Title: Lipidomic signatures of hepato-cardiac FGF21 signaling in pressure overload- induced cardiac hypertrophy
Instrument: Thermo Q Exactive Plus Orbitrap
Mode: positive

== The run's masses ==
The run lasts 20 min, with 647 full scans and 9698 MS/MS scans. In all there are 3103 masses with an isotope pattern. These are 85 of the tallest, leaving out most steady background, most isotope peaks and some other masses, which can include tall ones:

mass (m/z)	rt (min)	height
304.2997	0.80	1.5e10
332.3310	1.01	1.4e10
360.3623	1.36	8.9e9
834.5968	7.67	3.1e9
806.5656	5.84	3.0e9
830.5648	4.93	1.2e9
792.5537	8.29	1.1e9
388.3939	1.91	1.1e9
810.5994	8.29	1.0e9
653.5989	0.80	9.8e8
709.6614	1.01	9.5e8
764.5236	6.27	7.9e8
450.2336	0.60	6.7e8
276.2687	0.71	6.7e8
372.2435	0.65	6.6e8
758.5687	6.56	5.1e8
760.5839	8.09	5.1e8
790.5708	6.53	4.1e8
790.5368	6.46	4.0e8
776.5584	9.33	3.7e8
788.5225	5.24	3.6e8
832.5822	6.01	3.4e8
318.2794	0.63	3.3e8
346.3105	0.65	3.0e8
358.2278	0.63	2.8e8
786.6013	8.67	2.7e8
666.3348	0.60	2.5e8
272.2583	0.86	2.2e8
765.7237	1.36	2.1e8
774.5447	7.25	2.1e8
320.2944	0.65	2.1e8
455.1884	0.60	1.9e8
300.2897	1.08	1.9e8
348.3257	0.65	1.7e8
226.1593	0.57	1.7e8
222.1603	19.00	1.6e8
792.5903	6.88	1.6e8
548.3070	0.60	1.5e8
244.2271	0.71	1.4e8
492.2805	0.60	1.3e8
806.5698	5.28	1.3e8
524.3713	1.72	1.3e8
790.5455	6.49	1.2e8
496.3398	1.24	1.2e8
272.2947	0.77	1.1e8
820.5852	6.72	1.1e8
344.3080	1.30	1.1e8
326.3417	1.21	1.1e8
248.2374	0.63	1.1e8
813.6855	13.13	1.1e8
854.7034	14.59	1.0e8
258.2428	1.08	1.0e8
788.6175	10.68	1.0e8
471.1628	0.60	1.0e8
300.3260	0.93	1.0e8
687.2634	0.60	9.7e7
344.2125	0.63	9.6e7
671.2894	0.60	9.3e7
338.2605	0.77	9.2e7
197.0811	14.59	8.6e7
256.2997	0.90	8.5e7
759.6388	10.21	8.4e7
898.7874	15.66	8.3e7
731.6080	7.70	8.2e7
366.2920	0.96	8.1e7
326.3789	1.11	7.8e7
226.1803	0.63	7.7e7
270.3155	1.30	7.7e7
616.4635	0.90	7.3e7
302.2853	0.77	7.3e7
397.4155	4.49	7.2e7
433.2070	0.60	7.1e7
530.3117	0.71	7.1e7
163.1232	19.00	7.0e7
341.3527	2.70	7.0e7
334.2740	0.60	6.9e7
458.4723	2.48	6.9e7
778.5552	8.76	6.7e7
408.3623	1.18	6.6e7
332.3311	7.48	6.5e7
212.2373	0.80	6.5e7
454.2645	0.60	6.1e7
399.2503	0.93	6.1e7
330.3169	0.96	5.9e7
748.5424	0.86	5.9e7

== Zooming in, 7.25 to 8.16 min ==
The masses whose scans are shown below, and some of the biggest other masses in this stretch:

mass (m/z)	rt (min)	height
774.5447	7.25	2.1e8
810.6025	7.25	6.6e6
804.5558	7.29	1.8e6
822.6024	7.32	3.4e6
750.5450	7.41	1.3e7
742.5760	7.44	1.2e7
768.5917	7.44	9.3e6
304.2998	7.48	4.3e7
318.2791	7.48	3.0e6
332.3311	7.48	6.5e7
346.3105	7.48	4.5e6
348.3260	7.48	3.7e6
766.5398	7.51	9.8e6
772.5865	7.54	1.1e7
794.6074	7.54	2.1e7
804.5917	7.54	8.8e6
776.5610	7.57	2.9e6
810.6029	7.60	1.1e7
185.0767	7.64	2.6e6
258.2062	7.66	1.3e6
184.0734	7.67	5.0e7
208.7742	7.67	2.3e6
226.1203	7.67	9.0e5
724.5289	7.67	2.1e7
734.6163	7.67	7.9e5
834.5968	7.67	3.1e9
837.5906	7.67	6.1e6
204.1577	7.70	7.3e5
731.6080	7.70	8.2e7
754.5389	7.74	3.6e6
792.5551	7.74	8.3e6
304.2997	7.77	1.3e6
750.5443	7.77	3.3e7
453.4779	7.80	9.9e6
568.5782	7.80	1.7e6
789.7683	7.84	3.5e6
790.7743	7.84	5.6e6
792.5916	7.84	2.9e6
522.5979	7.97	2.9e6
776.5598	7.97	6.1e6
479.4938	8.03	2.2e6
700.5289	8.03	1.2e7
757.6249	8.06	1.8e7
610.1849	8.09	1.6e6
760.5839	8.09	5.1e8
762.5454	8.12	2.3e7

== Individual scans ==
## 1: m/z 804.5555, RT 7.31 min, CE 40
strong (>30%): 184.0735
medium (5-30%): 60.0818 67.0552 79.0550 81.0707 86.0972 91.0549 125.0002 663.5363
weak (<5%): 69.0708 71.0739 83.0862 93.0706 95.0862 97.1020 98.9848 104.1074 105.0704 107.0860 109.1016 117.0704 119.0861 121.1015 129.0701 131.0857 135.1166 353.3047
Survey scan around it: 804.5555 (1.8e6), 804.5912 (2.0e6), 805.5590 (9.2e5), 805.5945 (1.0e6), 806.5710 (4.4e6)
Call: Composition C46H79NO8P+; not identified further. Class: Glycerophospholipids.
Assigned peaks: 60.0818: C3H10N+; 67.0552: C5H7+; 79.0550: C6H7+; 81.0707: C6H9+; 86.0972: C5H12N+; 91.0549: C7H7+; 95.0862: C7H11+; 125.0002: C2H6O4P+; 184.0735: C5H15NO4P+

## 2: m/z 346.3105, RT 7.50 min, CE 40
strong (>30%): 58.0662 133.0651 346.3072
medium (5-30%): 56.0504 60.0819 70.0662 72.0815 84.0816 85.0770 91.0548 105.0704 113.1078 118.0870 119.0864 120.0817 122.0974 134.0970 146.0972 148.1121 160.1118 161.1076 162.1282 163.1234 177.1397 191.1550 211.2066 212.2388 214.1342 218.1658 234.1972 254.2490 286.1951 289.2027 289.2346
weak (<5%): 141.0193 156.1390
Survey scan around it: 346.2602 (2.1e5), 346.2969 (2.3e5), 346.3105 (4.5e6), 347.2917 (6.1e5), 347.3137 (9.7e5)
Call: Formula candidates: C23H40NO+ 0.80. If right, neutral C23H39NO, [M+H]+. If C23H40NO+: assigned ions: 254.2490 C16H32NO+, 212.2388 C14H30N+, 211.2066 C14H27O+, 162.1282 C11H16N+, 156.1390 C9H18NO+, 148.1121 C10H14N+, 146.0972 C10H12N+, 133.0651 C9H9O+, 120.0817 C8H10N+, 119.0864 C9H11+, 105.0704 C8H9+, 91.0548 C7H7+, 84.0816 C5H10N+, 72.0815 C4H10N+, 70.0662 C4H8N+, 60.0819 C3H10N+, 58.0662 C3H8N+, 56.0504 C3H6N+. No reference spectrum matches.

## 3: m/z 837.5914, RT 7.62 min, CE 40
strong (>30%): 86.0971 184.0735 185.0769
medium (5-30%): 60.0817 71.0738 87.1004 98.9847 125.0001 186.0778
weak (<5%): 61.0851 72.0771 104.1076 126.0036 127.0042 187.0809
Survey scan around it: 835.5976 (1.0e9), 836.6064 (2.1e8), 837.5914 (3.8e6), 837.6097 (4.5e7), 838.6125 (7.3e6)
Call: Fragments with one fitting formula: 86.0971 C5H12N+, 60.0817 C3H10N+. No confident formula. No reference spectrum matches. The spectrum may be mixed.

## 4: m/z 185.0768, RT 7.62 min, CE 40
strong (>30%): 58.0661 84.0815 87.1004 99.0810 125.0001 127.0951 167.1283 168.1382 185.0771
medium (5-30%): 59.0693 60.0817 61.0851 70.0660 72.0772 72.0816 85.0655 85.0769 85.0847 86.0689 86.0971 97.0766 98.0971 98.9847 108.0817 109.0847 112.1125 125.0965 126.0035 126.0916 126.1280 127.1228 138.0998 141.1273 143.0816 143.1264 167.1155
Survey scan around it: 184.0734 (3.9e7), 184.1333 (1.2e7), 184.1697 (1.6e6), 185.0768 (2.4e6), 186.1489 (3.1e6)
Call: Composition C5H15NO4P+; not identified further. What was isolated is the M+1 isotope of that ion. The spectrum may be mixed.

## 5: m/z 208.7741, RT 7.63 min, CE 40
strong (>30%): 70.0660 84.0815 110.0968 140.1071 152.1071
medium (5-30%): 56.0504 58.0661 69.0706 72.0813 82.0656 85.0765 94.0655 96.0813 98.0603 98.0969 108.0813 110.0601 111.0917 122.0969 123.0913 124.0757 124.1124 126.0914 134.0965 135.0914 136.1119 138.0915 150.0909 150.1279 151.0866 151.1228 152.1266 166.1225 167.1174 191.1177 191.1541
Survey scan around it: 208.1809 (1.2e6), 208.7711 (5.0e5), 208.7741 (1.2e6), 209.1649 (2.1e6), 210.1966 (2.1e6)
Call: No confident formula. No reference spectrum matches. The spectrum may be mixed.

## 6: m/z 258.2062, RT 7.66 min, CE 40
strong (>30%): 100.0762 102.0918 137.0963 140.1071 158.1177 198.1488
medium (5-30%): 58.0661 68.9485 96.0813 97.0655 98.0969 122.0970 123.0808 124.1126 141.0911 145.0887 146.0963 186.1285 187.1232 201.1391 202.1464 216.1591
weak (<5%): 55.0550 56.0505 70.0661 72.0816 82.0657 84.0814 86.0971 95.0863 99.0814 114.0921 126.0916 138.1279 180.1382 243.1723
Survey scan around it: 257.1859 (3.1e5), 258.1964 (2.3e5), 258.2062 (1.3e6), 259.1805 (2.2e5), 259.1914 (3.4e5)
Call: Neutral losses: C3H6 to 216.1591. Fragments with one fitting formula: 124.1126 C8H14N+, 98.0969 C6H12N+, 97.0655 C6H9O+, 96.0813 C6H10N+, 58.0661 C3H8N+. No confident formula. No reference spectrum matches.

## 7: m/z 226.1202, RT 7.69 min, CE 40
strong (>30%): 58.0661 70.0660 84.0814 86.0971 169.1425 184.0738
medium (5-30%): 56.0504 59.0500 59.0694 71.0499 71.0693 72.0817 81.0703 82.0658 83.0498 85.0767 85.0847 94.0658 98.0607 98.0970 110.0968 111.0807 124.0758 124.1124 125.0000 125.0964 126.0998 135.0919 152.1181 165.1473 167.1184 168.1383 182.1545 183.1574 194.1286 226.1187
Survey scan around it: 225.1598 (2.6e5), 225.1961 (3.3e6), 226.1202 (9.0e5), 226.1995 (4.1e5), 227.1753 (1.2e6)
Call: Neutral losses: C3H6 to 184.0738. Fragments with one fitting formula: 124.1124 C8H14N+, 110.0968 C7H12N+, 98.0970 C6H12N+, 98.0607 C5H8NO+, 94.0658 C6H8N+, 86.0971 C5H12N+, 85.0767 C4H9N2+, 84.0814 C5H10N+, 83.0498 C5H7O+, 82.0658 C5H8N+, 81.0703 C6H9+, 72.0817 C4H10N+, 71.0499 C4H7O+, 70.0660 C4H8N+, 59.0500 C3H7O+, 58.0661 C3H8N+, 56.0504 C3H6N+. Commonly read as 84.0814 (lysine or pipecolate immonium), 70.0660 (proline immonium), though other structures fit. Formula candidates: C8H21NO4P+ 0.15. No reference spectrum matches.

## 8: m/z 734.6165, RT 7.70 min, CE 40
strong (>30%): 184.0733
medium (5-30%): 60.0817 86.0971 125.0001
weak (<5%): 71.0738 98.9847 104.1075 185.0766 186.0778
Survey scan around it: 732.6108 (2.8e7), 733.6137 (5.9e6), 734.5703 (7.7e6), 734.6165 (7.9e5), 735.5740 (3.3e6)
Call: Fragments with one fitting formula: 86.0971 C5H12N+, 60.0817 C3H10N+. Formula candidates: C40H85N3O6P+ 0.27. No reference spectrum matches. The spectrum may be mixed.

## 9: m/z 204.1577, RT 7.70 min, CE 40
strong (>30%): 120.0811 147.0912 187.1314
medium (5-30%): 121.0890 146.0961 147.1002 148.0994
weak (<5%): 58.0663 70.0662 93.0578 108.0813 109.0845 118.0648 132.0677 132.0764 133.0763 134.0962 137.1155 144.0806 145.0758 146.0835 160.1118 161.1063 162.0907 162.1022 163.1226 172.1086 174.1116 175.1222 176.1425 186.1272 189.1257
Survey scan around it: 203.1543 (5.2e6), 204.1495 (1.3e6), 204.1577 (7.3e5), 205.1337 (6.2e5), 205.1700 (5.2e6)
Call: Composition C13H19N2+; not identified further. What was isolated is the M+1 isotope of that ion. The spectrum may be mixed.

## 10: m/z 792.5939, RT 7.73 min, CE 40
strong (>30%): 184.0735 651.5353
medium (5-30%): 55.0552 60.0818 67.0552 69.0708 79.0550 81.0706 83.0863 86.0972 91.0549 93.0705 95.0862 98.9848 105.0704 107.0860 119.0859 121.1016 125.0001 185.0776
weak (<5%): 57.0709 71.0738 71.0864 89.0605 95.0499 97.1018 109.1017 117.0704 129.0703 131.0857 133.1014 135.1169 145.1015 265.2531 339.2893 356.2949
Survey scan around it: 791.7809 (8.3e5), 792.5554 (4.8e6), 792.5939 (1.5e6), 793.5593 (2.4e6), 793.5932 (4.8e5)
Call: Probably PC O-38:6, C46H82NO7P, as [M+H]+. The spectrum may be mixed.
Assigned peaks: 55.0552: C4H7+; 57.0709: C4H9+; 60.0818: C3H10N+; 67.0552: C5H7+; 69.0708: C5H9+; 79.0550: C6H7+; 81.0706: C6H9+; 83.0863: C6H11+; 86.0972: C5H12N+; 91.0549: C7H7+; 93.0705: C7H9+; 95.0862: C7H11+; 97.1018: C7H13+; 98.9848: H4O4P+; 105.0704: C8H9+; 107.0860: C8H11+; 109.1017: C8H13+; 117.0704: C9H9+; 119.0859: C9H11+; 121.1016: C9H13+; 125.0001: C2H6O4P+; 131.0857: C10H11+; 184.0735: C5H15NO4P+

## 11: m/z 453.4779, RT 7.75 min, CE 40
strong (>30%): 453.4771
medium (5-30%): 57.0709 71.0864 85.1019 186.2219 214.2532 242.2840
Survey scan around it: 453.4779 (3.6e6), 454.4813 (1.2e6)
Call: Formula candidates: C29H61N2O+ 0.80. If right, neutral C29H60N2O, [M+H]+. If C29H61N2O+: fragment formulas: 214.2532 C14H32N+, 186.2219 C12H28N+, 85.1019 C6H13+, 71.0864 C5H11+, 57.0709 C4H9+. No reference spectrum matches.

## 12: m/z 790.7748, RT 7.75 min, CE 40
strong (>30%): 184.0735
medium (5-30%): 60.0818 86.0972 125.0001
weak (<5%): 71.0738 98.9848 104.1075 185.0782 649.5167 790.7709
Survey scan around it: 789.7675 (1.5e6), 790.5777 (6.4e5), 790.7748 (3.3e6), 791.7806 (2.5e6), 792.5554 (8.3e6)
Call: Fragments with one fitting formula: 86.0972 C5H12N+, 60.0818 C3H10N+. No confident formula. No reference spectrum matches.

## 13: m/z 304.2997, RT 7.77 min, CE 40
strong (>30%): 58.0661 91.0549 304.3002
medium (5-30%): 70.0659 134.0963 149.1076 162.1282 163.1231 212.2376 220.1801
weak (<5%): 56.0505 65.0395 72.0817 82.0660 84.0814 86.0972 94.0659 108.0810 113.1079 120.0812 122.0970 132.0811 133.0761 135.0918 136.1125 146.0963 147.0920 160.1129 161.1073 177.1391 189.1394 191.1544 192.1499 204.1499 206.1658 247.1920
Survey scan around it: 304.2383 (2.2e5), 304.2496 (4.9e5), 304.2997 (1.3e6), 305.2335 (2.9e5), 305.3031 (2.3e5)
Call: [M]+ of C21H38N; probably Benzododecinium, CCCCCCCCCCCC[N+](C)(C)Cc1ccccc1 or a near isomer.
Assigned peaks: 58.0661: C3H8N+; 70.0659: C4H8N+; 86.0972: C5H12N+; 91.0549: C7H7+; 162.1282: C11H16N+ loss of C10H22; 212.2376: C14H30N+ loss of C7H8; 304.3002: C21H38N+ (precursor)

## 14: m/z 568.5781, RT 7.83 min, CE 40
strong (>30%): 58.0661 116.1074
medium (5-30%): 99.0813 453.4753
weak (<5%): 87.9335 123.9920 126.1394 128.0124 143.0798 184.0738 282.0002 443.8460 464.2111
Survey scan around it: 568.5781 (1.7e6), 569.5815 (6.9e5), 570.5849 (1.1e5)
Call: Fragments with one fitting formula: 99.0813 C6H11O+, 58.0661 C3H8N+. Formula candidates: C35H74N3O2+ 0.31. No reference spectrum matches.

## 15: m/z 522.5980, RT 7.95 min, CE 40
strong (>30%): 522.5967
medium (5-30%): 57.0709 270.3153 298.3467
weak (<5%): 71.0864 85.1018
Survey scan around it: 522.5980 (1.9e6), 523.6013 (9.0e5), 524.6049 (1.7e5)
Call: Best ion formula, uncertain: C36H76N+. The call may need more than this one scan.

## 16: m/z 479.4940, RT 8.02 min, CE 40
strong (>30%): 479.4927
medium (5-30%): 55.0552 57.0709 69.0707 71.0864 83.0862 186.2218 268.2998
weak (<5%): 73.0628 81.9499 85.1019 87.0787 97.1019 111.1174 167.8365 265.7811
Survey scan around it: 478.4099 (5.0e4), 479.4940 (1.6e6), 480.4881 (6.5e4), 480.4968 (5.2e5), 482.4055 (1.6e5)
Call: Fragments with one fitting formula: 97.1019 C7H13+, 85.1019 C6H13+, 83.0862 C6H11+, 71.0864 C5H11+, 69.0707 C5H9+, 57.0709 C4H9+, 55.0552 C4H7+. No confident formula. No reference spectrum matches.

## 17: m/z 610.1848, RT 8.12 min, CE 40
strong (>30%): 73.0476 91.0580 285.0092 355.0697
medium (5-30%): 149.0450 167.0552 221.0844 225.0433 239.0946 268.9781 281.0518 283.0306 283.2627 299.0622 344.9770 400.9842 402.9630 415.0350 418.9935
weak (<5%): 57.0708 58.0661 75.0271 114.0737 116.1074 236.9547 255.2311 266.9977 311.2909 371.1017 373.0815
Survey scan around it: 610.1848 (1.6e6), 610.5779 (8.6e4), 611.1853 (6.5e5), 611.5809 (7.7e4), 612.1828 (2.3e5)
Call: Likely siloxane background ion.

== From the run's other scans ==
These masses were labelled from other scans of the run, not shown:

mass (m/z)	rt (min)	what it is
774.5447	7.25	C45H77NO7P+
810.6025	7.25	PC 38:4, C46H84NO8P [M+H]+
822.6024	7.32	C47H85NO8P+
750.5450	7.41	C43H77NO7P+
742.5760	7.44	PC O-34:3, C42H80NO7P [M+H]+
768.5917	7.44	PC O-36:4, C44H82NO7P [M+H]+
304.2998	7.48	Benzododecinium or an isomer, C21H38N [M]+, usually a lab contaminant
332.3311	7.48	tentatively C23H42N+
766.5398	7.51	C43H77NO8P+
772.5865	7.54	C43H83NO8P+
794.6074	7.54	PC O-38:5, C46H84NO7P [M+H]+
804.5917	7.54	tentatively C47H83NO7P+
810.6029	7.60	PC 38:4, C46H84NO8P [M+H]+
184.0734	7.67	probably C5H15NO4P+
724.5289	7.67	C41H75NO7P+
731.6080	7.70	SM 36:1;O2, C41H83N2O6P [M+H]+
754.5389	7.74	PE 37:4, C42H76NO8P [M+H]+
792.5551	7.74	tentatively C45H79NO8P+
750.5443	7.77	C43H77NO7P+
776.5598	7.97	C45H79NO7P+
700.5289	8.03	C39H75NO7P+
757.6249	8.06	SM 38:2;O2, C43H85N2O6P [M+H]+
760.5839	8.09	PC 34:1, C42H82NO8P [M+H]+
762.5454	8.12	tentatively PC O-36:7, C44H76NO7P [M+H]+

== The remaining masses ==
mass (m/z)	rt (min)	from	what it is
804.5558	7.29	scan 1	C46H79NO8P+
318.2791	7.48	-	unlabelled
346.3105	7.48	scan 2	unlabelled
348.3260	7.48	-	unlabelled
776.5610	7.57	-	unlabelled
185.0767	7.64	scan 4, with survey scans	probably an isotope peak of 184.0734
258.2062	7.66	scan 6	unlabelled
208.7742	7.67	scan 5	unlabelled
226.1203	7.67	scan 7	unlabelled
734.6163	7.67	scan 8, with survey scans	probably an isotope peak of 731.6080
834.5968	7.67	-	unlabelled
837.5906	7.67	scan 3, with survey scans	probably an isotope peak of 834.5968
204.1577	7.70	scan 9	perhaps an isotope peak of C13H19N2+
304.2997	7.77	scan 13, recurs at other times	likely Benzododecinium or an isomer, C21H38N [M]+, usually a lab contaminant (perhaps background, or a peak's tail)
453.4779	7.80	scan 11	unlabelled
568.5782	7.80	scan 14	unlabelled
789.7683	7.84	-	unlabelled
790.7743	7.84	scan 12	unlabelled
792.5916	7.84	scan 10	likely PC O-38:6, C46H82NO7P [M+H]+ (the spectrum may be mixed)
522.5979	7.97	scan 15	tentatively C36H76N+
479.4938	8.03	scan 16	unlabelled
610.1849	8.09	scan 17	probably a siloxane background ion